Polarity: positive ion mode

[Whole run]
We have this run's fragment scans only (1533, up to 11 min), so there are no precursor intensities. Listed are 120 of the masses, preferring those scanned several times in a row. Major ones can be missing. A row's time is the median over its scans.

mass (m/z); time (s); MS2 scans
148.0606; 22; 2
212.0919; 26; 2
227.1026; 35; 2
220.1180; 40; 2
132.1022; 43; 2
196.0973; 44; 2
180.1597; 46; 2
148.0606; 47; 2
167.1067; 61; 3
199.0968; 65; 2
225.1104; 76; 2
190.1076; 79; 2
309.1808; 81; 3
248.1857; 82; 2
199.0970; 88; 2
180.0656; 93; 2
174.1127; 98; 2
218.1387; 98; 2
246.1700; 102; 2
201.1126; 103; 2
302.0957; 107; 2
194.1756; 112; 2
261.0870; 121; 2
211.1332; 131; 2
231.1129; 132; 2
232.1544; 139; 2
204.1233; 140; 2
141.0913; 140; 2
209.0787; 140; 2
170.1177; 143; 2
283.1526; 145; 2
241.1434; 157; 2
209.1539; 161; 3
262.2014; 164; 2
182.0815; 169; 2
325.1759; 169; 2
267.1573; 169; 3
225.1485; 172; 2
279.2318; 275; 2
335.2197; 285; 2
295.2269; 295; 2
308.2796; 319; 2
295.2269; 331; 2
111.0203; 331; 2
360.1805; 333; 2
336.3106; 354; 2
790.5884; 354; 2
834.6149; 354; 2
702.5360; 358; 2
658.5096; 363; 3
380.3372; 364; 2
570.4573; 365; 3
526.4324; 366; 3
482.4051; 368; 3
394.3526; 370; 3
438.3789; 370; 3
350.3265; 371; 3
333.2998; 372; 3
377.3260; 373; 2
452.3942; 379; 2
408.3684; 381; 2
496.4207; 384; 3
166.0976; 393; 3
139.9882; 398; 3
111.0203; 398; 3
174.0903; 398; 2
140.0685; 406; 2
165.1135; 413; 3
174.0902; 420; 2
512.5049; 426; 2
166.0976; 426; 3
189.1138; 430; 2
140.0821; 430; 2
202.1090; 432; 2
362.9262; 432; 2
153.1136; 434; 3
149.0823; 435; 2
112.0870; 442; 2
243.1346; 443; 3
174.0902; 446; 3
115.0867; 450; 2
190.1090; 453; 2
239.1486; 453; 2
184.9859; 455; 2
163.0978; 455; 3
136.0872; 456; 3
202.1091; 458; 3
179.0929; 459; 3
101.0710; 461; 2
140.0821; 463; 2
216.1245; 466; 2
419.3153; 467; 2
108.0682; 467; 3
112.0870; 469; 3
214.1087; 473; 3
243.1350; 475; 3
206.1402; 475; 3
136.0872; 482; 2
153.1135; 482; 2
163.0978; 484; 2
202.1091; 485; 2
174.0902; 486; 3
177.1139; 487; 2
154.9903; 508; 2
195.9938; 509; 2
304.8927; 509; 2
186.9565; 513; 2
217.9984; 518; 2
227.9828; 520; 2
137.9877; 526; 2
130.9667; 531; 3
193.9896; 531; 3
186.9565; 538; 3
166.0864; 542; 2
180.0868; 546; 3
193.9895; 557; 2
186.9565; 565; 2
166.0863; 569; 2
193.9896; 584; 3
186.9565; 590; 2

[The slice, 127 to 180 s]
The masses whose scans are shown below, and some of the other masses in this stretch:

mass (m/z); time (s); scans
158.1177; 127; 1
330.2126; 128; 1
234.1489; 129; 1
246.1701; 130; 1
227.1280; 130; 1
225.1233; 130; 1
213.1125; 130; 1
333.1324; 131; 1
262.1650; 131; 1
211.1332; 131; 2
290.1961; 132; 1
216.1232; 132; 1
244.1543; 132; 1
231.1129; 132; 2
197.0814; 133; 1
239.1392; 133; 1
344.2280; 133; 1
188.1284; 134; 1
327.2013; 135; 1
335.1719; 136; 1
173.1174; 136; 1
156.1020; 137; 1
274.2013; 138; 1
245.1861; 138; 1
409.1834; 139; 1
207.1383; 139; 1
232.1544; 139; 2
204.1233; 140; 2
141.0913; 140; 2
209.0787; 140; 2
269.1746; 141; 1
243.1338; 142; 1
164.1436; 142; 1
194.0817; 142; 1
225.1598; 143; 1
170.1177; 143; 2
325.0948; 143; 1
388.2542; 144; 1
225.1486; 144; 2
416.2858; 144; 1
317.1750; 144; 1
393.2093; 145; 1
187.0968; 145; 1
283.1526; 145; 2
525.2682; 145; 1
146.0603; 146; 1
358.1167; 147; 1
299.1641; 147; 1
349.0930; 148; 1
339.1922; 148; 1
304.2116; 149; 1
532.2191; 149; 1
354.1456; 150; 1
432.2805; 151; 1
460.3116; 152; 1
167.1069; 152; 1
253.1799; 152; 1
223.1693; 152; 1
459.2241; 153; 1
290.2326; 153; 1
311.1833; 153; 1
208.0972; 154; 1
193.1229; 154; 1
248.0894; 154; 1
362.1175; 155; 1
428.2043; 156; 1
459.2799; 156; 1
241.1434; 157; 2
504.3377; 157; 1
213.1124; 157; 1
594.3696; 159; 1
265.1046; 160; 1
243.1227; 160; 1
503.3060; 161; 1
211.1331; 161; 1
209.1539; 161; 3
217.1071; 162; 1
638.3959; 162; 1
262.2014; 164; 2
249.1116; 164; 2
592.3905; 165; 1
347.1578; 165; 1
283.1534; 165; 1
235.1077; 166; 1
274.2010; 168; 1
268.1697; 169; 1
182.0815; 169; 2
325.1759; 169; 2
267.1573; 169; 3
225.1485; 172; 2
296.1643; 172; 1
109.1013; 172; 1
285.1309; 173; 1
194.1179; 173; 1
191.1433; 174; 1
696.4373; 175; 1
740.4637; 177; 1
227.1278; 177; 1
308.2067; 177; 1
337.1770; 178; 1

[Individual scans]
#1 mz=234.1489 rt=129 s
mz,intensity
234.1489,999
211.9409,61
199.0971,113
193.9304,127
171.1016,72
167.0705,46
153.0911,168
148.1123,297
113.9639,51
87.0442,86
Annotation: Best ion formula, uncertain: C14H20NO2+. Estimated probability 0.88.
Peaks:
- 234.1489 precursor
- 153.0911 C9H13O2+ (C5H7N lost)
- 148.1123 C10H14N+ (C4H6O2 lost)
- 87.0442 C4H7O2+ (C10H13N lost)

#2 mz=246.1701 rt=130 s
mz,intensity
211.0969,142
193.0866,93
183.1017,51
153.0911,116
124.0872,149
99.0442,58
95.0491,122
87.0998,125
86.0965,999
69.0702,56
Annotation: The ion is C12H24NO4+. Estimated probability 0.99. Likely class: Carboxylic acids and derivatives.
Peaks:
- 183.1017 C10H15O3+
- 153.0911 C9H13O2+
- 99.0442 C5H7O2+ (C7H17NO2 lost)
- 95.0491 C6H7O+
- 86.0965 C5H12N+ (C7H12O4 lost)
- 69.0702 C5H9+ (C7H15NO4 lost)

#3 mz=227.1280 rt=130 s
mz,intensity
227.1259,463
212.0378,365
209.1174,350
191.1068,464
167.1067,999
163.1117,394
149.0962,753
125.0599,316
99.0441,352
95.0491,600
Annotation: Formula only (level 4): ion C12H19O4+; adduct uncertain.
Peaks:
- 227.1259 precursor
- 209.1174 C12H17O3+ (H2O lost)
- 191.1068 C12H15O2+ (2 H2O lost)
- 167.1067 C10H15O2+ (C2H4O2 lost)
- 163.1117 C11H15O+ (CH2O2 + H2O lost)
- 149.0962 C10H13O+ (C2H6O3 lost)
- 125.0599 C7H9O2+ (C5H10O2 lost)
- 99.0441 C5H7O2+ (C7H12O2 lost)
- 95.0491 C6H7O+ (C6H12O3 lost)

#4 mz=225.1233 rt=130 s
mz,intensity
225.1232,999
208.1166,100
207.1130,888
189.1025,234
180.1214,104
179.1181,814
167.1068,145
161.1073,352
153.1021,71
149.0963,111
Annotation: Ion C11H17N2O3+, likely [M+H]+ of C11H16N2O3; structure open. Estimated probability 0.87.
Peaks:
- 225.1232 precursor
- 207.1130 C11H15N2O2+ (H2O lost)
- 189.1025 C11H13N2O+ (2 H2O lost)
- 179.1181 C10H15N2O+ (CH2O2 lost)
- 167.1068 C10H15O2+ (CH2N2O lost)
- 161.1073 C10H13N2+ (CH2O2 + H2O lost)
- 153.1021 C8H13N2O+ (C3H4O2 lost)
- 149.0963 C10H13O+ (CH4N2O2 lost)

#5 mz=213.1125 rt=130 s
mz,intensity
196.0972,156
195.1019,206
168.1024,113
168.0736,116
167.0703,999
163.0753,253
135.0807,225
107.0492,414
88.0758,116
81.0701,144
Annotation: Ion C11H17O4+, likely [M+H]+ of C11H16O4; structure open. Estimated probability 0.94. Likely class: Phenols.
Peaks:
- 195.1019 C11H15O3+ (H2O lost)
- 167.0703 C9H11O3+ (C2H6O lost)
- 163.0753 C10H11O2+
- 135.0807 C9H11O+ (C2H6O3 lost)
- 107.0492 C7H7O+ (C4H10O3 lost)
- 81.0701 C6H9+ (C5H8O4 lost)
Candidates for C11H16O4 [M+H]+, with the chance of each:
- 4-(3-hydroxypropyl)-2,6-dimethoxyphenol, COc1cc(CCCO)cc(OC)c1O 20%
- none of these 80%

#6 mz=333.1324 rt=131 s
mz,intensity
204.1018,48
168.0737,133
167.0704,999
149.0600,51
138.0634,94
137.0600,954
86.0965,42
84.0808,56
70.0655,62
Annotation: The ion is C18H21O6+. Estimated probability 1.00.
Peaks:
- 167.0704 C9H11O3+ (C9H10O3 lost)
- 149.0600 C9H9O2+ (C9H12O4 lost)
- 137.0600 C8H9O2+ (C10H12O4 lost)

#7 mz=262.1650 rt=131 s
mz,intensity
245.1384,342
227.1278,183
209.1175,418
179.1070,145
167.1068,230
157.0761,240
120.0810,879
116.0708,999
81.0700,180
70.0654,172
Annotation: The ion is C12H24NO5+. Estimated probability 1.00.
Peaks:
- 245.1384 C12H21O5+ (NH3 lost)
- 227.1278 C12H19O4+ (H2O + NH3 lost)
- 209.1175 C12H17O3+ (2 H2O + NH3 lost)
- 179.1070 C11H15O2+
- 167.1068 C10H15O2+
- 81.0700 C6H9+ (C6H15NO5 lost)

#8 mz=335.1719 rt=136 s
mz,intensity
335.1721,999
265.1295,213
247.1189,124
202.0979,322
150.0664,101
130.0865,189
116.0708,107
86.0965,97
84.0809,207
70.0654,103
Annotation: Tentative formulas, best first: C16H23N4O4+ 0.80. If right, neutral C16H22N4O4, [M+H]+. Under C16H23N4O4+: fragments: 265.1295 C12H17N4O3+, 247.1189 C12H15N4O2+, 202.0979 C11H12N3O+, 150.0664 C7H8N3O+, 130.0865 C6H12NO2+, 116.0708 C5H10NO2+, 86.0965 C5H12N+, 84.0809 C5H10N+, 70.0654 C4H8N+.

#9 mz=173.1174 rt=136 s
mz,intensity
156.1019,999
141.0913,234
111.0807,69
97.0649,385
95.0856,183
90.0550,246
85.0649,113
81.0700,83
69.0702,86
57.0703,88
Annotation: Ion C9H17O3+, likely [M+H]+ of C9H16O3; structure open. Much of the strong signal is not assigned to this ion.

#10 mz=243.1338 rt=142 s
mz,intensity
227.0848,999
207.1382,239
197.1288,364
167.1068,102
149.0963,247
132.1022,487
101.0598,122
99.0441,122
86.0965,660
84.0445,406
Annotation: Ion C11H19N2O4+, likely [M+H]+ of C11H18N2O4; structure open. Estimated probability 0.89. Likely class: Carboxylic acids and derivatives.
Peaks:
- 197.1288 C10H17N2O2+ (CH2O2 lost)
- 167.1068 C10H15O2+ (CH4N2O2 lost)
- 149.0963 C10H13O+ (CH6N2O3 lost)
- 132.1022 C6H14NO2+ (C5H5NO2 lost)
- 101.0598 C5H9O2+ (C6H10N2O2 lost)
- 99.0441 C5H7O2+ (C6H12N2O2 lost)
- 86.0965 C5H12N+ (C6H7NO4 lost)
- 84.0445 C4H6NO+ (C7H13NO3 lost)
Candidates for C11H18N2O4 [M+H]+, with the chance of each:
- Pyroglutamylleucine, CC(C)CC(NC(=O)C1CCC(=O)N1)C(=O)O 13%
- CC(C)CC1NC(=O)C(CCC(=O)O)NC1=O 3%
- none of these 84%

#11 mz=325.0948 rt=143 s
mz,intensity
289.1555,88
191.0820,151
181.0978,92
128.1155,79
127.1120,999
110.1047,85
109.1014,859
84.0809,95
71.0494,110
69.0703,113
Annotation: Fragments with one fitting formula: 127.1120 C8H15O+, 109.1014 C8H13+, 84.0809 C5H10N+, 71.0494 C4H7O+, 69.0703 C5H9+. Tentative formulas, best first: C15H18ClN2O4+ 0.31.

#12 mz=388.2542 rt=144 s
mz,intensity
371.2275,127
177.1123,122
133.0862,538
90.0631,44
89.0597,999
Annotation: Likely Octaethylene glycol, OCCOCCOCCOCCOCCOCCOCCOCCO (C16H34O9, [M+NH4]+). Estimated probability 0.90. Likely class: Organooxygen compounds.
Peaks:
- 371.2275 C16H35O9+ (NH3 lost)
- 177.1123 C8H17O4+ (*CCOCCOCCOCCO)
- 133.0862 C6H13O3+ (*CCOCCOCCO)
- 89.0597 C4H9O2+ (*CCOCCO)
Candidates for C16H34O9 [M+NH4]+, with the chance of each:
- Octaethylene glycol, OCCOCCOCCOCCOCCOCCOCCOCCO 90%
- none of these 10%

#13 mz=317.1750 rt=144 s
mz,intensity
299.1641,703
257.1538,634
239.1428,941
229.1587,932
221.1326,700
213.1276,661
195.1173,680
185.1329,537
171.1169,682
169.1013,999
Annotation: Mass differences fit H2O to 299.1641, C2H4O2 to 257.1538, C5H8O4 to 185.1329, C6H10O4 to 171.1169. Fragments with one fitting formula: 171.1169 C13H15+, 169.1013 C13H13+.

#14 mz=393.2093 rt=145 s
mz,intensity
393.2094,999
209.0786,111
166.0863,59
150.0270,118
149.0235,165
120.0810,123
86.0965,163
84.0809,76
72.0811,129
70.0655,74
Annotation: Comes out with scan 12, and together they fit one molecule, C16H34O9, as [M+NH4]+ there and [M+Na]+ here. From this scan alone: Fragments with one fitting formula: 120.0810 C8H10N+, 86.0965 C5H12N+, 84.0809 C5H10N+, 72.0811 C4H10N+, 70.0655 C4H8N+.

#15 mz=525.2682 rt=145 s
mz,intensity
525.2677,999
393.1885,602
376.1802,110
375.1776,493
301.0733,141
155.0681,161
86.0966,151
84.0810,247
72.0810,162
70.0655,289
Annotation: Fragments with one fitting formula: 86.0966 C5H12N+, 84.0810 C5H10N+, 72.0810 C4H10N+, 70.0655 C4H8N+.

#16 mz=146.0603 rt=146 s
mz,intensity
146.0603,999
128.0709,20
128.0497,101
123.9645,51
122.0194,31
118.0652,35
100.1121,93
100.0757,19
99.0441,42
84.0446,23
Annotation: Best ion formula, uncertain: C9H8NO+.

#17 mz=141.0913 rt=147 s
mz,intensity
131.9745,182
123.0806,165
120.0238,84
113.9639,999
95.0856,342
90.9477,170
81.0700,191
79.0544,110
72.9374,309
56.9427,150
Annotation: Best ion formula, uncertain: C8H13O2+. A better scan would help confirm this. Much of the strong signal is not assigned to this ion.

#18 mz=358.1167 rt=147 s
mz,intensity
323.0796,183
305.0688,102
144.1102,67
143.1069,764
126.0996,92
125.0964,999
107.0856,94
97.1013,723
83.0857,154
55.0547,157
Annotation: Best ion formula, uncertain: C12H24NO9S+. Another ion of the same compound would help confirm this. Estimated probability 0.63.
Peaks:
- 323.0796 C12H19O8S+ (H2O + NH3 lost)
- 305.0688 C12H17O7S+ (2 H2O + NH3 lost)
- 143.1069 C8H15O2+
- 125.0964 C8H13O+
- 107.0856 C8H11+
- 97.1013 C7H13+
- 83.0857 C6H11+
- 55.0547 C4H7+

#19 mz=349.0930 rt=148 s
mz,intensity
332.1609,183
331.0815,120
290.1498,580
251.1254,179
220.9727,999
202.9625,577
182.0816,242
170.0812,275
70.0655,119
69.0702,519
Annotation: Best ion formula, uncertain: C15H19ClN2NaO4+. Another ion of the same compound would help confirm this. Estimated probability 0.52.
Peaks:
- 331.0815 C15H17ClN2NaO3+ (H2O lost)
- 220.9727 C7H3ClN2NaO3+ (C8H16O lost)
- 182.0816 C9H12NO3+ (C6H7ClNNaO lost)
- 170.0812 C8H12NO3+ (C7H7ClNNaO lost)
- 70.0655 C4H8N+
- 69.0702 C5H9+

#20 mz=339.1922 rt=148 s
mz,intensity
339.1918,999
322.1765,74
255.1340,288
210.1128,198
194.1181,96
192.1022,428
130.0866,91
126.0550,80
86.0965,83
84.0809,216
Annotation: Best ion formula, uncertain: C17H27N2O5+. Estimated probability 0.51.
Peaks:
- 339.1918 precursor
- 255.1340 C12H19N2O4+ (C5H8O lost)
- 210.1128 C11H16NO3+ (C6H11NO2 lost)
- 194.1181 C11H16NO2+ (C6H11NO3 lost)
- 192.1022 C11H14NO2+ (C6H13NO3 lost)
- 130.0866 C6H12NO2+
- 126.0550 C6H8NO2+
- 86.0965 C5H12N+
- 84.0809 C5H10N+

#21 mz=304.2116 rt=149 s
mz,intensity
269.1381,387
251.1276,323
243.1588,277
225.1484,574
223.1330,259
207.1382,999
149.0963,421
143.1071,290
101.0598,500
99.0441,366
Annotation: Best ion formula, uncertain: C15H30NO5+. Estimated probability 0.59.
Peaks:
- 243.1588 C13H23O4+ (C2H7NO lost)
- 225.1484 C13H21O3+
- 223.1330 C13H19O3+
- 207.1382 C13H19O2+
- 149.0963 C10H13O+
- 143.1071 C8H15O2+ (C7H15NO3 lost)
- 101.0598 C5H9O2+
- 99.0441 C5H7O2+

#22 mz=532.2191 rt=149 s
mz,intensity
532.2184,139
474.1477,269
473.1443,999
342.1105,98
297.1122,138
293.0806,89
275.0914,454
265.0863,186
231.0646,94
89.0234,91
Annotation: Fragments with one fitting formula: 89.0234 C3H5O3+.

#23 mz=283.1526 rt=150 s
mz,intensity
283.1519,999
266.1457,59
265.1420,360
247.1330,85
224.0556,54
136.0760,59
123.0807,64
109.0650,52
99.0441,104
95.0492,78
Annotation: Mass differences fit H2O to 265.1420. Fragments with one fitting formula: 136.0760 C8H10NO+, 123.0807 C8H11O+, 109.0650 C7H9O+, 99.0441 C5H7O2+, 95.0492 C6H7O+.

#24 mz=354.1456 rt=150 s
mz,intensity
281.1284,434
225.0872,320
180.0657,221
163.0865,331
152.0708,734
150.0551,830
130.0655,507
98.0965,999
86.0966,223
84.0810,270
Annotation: Best ion formula, uncertain: C19H20N3O4+. Estimated probability 0.58.
Peaks:
- 281.1284 C17H17N2O2+ (C2H3NO2 lost)
- 225.0872 C10H13N2O4+ (C9H7N lost)
- 180.0657 C9H10NO3+ (C10H10N2O lost)
- 163.0865 C9H11N2O+ (C10H9NO3 lost)
- 152.0708 C8H10NO2+
- 150.0551 C8H8NO2+
- 130.0655 C9H8N+
- 98.0965 C6H12N+
- 86.0966 C5H12N+
- 84.0810 C5H10N+
Candidates for C19H19N3O4 [M+H]+, with the chance of each:
- Cc1ncc(CO)c(C2NC(C(=O)O)Cc3c2[nH]c2ccccc32)c1O 44%
- none of these 56%

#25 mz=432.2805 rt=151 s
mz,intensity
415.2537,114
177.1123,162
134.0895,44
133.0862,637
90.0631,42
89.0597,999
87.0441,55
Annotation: Likely Nonaethylene glycol, OCCOCCOCCOCCOCCOCCOCCOCCOCCO (C18H38O10, [M+NH4]+). Estimated probability 0.88. Likely class: Organooxygen compounds.
Peaks:
- 415.2537 C18H39O10+ (NH3 lost)
- 177.1123 C8H17O4+ (*CCOCCOCCOCCO)
- 133.0862 C6H13O3+ (*CCOCCOCCO)
- 89.0597 C4H9O2+ (*CCOCCO)
- 87.0441 C4H7O2+
Candidates for C18H38O10 [M+NH4]+, with the chance of each:
- Nonaethylene glycol, OCCOCCOCCOCCOCCOCCOCCOCCOCCO 88%
- none of these 12%

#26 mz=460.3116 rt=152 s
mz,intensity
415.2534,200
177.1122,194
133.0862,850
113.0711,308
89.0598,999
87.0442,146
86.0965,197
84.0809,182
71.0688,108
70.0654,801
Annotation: Best ion formula, uncertain: C20H46NO10+. Estimated probability 0.88. Likely class: Organooxygen compounds.
Peaks:
- 415.2534 C18H39O10+ (C2H7N lost)
- 177.1122 C8H17O4+
- 133.0862 C6H13O3+
- 89.0598 C4H9O2+
- 87.0442 C4H7O2+

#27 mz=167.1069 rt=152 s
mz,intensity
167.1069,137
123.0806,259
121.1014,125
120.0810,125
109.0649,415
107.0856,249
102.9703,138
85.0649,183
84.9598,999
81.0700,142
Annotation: Mass differences fit CH2O2 to 121.1014, C2H4O2 to 107.0856. Fragments with one fitting formula: 123.0806 C8H11O+, 121.1014 C9H13+, 120.0810 C8H10N+, 109.0649 C7H9O+, 107.0856 C8H11+, 85.0649 C5H9O+, 81.0700 C6H9+.

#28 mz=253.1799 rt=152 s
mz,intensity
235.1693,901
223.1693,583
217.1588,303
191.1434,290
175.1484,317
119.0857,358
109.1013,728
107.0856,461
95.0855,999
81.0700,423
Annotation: Mass differences fit H2O to 235.1693, CH2O to 223.1693, 2 H2O to 217.1588. Fragments with one fitting formula: 119.0857 C9H11+, 109.1013 C8H13+, 107.0856 C8H11+, 95.0855 C7H11+, 81.0700 C6H9+.

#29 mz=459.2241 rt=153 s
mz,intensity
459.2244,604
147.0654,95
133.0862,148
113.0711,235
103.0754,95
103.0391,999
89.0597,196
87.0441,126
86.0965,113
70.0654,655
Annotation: Best ion formula, uncertain: C23H31N4O6+. A better scan would help confirm this. Estimated probability 0.78.
Peaks:
- 459.2244 precursor
- 147.0654 C6H11O4+
- 113.0711 C5H9N2O+
- 103.0754 C5H11O2+
- 103.0391 C4H7O3+
- 87.0441 C4H7O2+
- 86.0965 C5H12N+
- 70.0654 C4H8N+

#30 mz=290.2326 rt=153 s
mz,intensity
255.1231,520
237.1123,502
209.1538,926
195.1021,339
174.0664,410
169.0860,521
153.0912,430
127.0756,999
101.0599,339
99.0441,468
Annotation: Best ion formula, uncertain: C15H32NO4+. Estimated probability 0.74.
Peaks:
- 209.1538 C13H21O2+
- 153.0912 C9H13O2+
- 127.0756 C7H11O2+
- 101.0599 C5H9O2+ (C10H23NO2 lost)
- 99.0441 C5H7O2+

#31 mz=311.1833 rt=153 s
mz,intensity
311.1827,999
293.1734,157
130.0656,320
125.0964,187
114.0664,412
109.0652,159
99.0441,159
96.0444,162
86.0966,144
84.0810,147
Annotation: Mass differences fit H2O to 293.1734. Fragments with one fitting formula: 130.0656 C9H8N+, 125.0964 C8H13O+, 114.0664 C4H8N3O+, 109.0652 C7H9O+, 99.0441 C5H7O2+, 96.0444 C5H6NO+, 86.0966 C5H12N+, 84.0810 C5H10N+. Tentative formulas, best first: C13H23N6O3+ 0.40.

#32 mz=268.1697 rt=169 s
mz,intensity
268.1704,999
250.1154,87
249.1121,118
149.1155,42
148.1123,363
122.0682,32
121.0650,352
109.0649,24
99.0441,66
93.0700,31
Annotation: Ion C18H22NO+, likely [M+H]+ of C18H21NO; structure open. Estimated probability 0.79.
Peaks:
- 268.1704 precursor
- 148.1123 C10H14N+ (C8H8O lost)
- 121.0650 C8H9O+ (C10H13N lost)
- 109.0649 C7H9O+ (C11H13N lost)
- 93.0700 C7H9+ (C11H13NO lost)

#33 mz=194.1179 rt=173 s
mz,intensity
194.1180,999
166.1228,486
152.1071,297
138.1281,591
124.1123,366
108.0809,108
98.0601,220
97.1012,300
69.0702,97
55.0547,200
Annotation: Best ion formula, uncertain: C11H16NO2+. A better scan would help confirm this. Estimated probability 0.90.
Peaks:
- 194.1180 precursor
- 166.1228 C10H16NO+ (CO lost)
- 152.1071 C9H14NO+ (C2H2O lost)
- 138.1281 C9H16N+ (C2O2 lost)
- 124.1123 C8H14N+ (C3H2O2 lost)
- 108.0809 C7H10N+ (C4H6O2 lost)
- 98.0601 C5H8NO+ (C6H8O lost)
- 97.1012 C7H13+ (C4H3NO2 lost)
- 69.0702 C5H9+ (C6H7NO2 lost)
- 55.0547 C4H7+ (C7H9NO2 lost)

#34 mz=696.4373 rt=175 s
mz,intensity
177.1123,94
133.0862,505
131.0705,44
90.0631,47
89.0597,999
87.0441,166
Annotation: Likely HO-PEG15-OH, OCCOCCOCCOCCOCCOCCOCCOCCOCCOCCOCCOCCOCCOCCOCCO (C30H62O16, [M+NH4]+). Estimated probability 0.89. Likely class: Organooxygen compounds.
Peaks:
- 177.1123 C8H17O4+ (*CCOCCOCCOCCO)
- 133.0862 C6H13O3+ (*CCOCCOCCO)
- 131.0705 C6H11O3+
- 89.0597 C4H9O2+ (*CCOCCO)
- 87.0441 C4H7O2+
Candidates for C30H62O16 [M+NH4]+, with the chance of each:
- HO-PEG15-OH, OCCOCCOCCOCCOCCOCCOCCOCCOCCOCCOCCOCCOCCOCCOCCO 89%
- none of these 11%

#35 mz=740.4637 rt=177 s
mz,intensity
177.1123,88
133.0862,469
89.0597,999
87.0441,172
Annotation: Likely HO-PEG16-OH, OCCOCCOCCOCCOCCOCCOCCOCCOCCOCCOCCOCCOCCOCCOCCOCCO (C32H66O17, [M+NH4]+). Estimated probability 0.84. Likely class: Organooxygen compounds.
Peaks:
- 177.1123 C8H17O4+ (*CCOCCOCCOCCO)
- 133.0862 C6H13O3+ (*CCOCCOCCO)
- 89.0597 C4H9O2+ (*CCOCCO)
- 87.0441 C4H7O2+
Candidates for C32H66O17 [M+NH4]+, with the chance of each:
- HO-PEG16-OH, OCCOCCOCCOCCOCCOCCOCCOCCOCCOCCOCCOCCOCCOCCOCCOCCO 84%
- none of these 16%

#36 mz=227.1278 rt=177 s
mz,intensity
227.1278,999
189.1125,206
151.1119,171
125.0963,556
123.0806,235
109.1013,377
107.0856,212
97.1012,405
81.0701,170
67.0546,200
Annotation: Ion C12H19O4+, likely [M+H]+ of C12H18O4; structure open. Estimated probability 0.74.
Peaks:
- 227.1278 precursor
- 189.1125 C9H17O4+ (C3H2 lost)
- 151.1119 C10H15O+ (C2H4O3 lost)
- 125.0963 C8H13O+ (C4H6O3 lost)
- 123.0806 C8H11O+ (C4H8O3 lost)
- 109.1013 C8H13+ (C4H6O4 lost)
- 107.0856 C8H11+ (C4H8O4 lost)
- 97.1012 C7H13+ (C5H6O4 lost)
- 81.0701 C6H9+ (C6H10O4 lost)
- 67.0546 C5H7+ (C7H12O4 lost)

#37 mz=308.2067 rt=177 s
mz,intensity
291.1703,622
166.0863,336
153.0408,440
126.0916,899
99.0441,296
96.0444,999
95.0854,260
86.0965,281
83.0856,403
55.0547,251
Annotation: Best ion formula, uncertain: C14H30NO6+. Estimated probability 0.59.
Peaks:
- 166.0863 C9H12NO2+
- 126.0916 C7H12NO+
- 99.0441 C5H7O2+
- 96.0444 C5H6NO+
- 95.0854 C7H11+
- 86.0965 C5H12N+
- 83.0856 C6H11+
- 55.0547 C4H7+

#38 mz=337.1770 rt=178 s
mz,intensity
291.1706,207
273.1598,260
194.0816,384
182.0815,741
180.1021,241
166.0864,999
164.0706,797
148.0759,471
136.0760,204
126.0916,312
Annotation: Ion C17H25N2O5+, likely [M+H]+ of C17H24N2O5; structure open. Estimated probability 0.80.
Peaks:
- 291.1706 C16H23N2O3+ (CH2O2 lost)
- 273.1598 C16H21N2O2+ (CH2O2 + H2O lost)
- 194.0816 C10H12NO3+ (C7H13NO2 lost)
- 182.0815 C9H12NO3+ (C8H13NO2 lost)
- 180.1021 C10H14NO2+ (C7H11NO3 lost)
- 166.0864 C9H12NO2+ (C8H13NO3 lost)
- 164.0706 C9H10NO2+ (C8H15NO3 lost)
- 148.0759 C9H10NO+ (C8H15NO4 lost)
- 136.0760 C8H10NO+
- 126.0916 C7H12NO+

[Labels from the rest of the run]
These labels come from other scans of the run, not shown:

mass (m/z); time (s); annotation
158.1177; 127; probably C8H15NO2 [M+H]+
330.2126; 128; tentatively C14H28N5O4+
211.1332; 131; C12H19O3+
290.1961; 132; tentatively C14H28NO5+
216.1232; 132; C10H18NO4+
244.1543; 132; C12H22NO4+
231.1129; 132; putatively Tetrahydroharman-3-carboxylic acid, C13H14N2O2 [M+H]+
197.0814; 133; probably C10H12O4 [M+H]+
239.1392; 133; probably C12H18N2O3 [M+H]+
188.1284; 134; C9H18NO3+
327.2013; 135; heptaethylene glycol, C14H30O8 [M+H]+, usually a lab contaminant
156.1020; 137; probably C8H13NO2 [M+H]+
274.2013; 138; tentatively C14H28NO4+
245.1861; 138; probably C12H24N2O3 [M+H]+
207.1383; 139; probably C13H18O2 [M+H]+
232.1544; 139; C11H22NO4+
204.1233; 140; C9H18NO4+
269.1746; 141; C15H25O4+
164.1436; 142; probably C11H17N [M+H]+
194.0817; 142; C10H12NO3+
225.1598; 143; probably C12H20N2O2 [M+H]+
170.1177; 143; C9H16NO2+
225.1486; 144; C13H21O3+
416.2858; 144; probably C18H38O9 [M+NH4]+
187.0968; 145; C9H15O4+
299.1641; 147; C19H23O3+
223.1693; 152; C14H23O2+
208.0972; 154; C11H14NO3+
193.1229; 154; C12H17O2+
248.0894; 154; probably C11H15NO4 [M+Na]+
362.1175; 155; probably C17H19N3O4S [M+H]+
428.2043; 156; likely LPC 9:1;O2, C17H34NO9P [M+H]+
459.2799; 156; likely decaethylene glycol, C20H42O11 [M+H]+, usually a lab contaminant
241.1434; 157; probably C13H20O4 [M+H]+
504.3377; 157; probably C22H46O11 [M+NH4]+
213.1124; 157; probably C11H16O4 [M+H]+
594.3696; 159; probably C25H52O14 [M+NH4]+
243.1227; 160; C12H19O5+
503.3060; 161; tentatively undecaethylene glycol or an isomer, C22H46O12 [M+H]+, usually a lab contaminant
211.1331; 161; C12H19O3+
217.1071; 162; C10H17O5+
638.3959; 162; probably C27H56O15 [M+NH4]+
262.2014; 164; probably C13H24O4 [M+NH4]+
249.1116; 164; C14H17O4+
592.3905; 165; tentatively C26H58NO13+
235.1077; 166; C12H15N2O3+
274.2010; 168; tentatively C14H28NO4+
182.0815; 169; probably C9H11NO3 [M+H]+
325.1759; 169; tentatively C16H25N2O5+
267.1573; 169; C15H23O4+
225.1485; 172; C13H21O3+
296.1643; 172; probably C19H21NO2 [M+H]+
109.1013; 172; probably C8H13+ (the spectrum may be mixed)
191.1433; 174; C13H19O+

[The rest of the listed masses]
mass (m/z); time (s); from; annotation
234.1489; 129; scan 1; tentatively C14H20NO2+
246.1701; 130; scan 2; C12H24NO4+
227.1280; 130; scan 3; C12H19O4+
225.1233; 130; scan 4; probably C11H16N2O3 [M+H]+
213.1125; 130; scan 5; probably C11H16O4 [M+H]+
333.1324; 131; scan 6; C18H21O6+
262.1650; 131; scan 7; C12H24NO5+
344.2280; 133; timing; probably [M+NH4]+ of the molecule that gives 327.2013 (heptaethylene glycol), usually a lab contaminant
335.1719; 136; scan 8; no label
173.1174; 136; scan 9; probably C9H16O3 [M+H]+ (the spectrum may be mixed)
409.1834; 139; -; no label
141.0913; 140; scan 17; tentatively C8H13O2+ (the spectrum may be mixed)
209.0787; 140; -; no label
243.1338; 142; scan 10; probably C11H18N2O4 [M+H]+
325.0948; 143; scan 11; no label
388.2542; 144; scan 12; likely Octaethylene glycol, C16H34O9 [M+NH4]+, usually a lab contaminant
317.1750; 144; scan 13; no label
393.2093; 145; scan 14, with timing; probably [M+Na]+ of the molecule that gives 388.2542 (likely Octaethylene glycol), usually a lab contaminant
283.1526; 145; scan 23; no label
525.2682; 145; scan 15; no label
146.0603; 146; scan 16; tentatively C9H8NO+
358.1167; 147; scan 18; tentatively C12H24NO9S+
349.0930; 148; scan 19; tentatively C15H19ClN2NaO4+
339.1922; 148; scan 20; tentatively C17H27N2O5+
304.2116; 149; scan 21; tentatively C15H30NO5+
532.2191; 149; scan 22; no label
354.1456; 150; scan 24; tentatively C19H20N3O4+
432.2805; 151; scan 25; likely Nonaethylene glycol, C18H38O10 [M+NH4]+, usually a lab contaminant
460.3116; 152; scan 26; tentatively C20H46NO10+
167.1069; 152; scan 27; no label
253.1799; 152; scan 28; no label
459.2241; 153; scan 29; tentatively C23H31N4O6+
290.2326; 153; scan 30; tentatively C15H32NO4+
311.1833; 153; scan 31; no label
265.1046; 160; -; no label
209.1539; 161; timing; probably [M+H-2H2O]+ of the molecule that gives 262.2014 (C13H24O4)
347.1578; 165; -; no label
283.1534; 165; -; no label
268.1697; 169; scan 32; probably C18H21NO [M+H]+
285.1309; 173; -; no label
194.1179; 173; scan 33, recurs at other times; tentatively C11H16NO2+ (perhaps background, or a peak's tail)
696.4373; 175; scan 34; likely HO-PEG15-OH, C30H62O16 [M+NH4]+, usually a lab contaminant
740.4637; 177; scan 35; likely HO-PEG16-OH, C32H66O17 [M+NH4]+, usually a lab contaminant
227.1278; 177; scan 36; probably C12H18O4 [M+H]+
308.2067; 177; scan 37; tentatively C14H30NO6+
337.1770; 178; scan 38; probably C17H24N2O5 [M+H]+

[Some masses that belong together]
- At 135 s, 2 masses probably come from one molecule, heptaethylene glycol (C14H30O8), usually a lab contaminant: 327.2013 [M+H]+ and 344.2280 [M+NH4]+.
- At 144 s, 2 masses probably come from one molecule, likely Octaethylene glycol (C16H34O9), usually a lab contaminant: 388.2542 [M+NH4]+ and 393.2093 [M+Na]+.
- At 164 s, 2 masses probably come from one molecule, C13H24O4: 262.2014 [M+NH4]+ and 209.1539 [M+H-2H2O]+.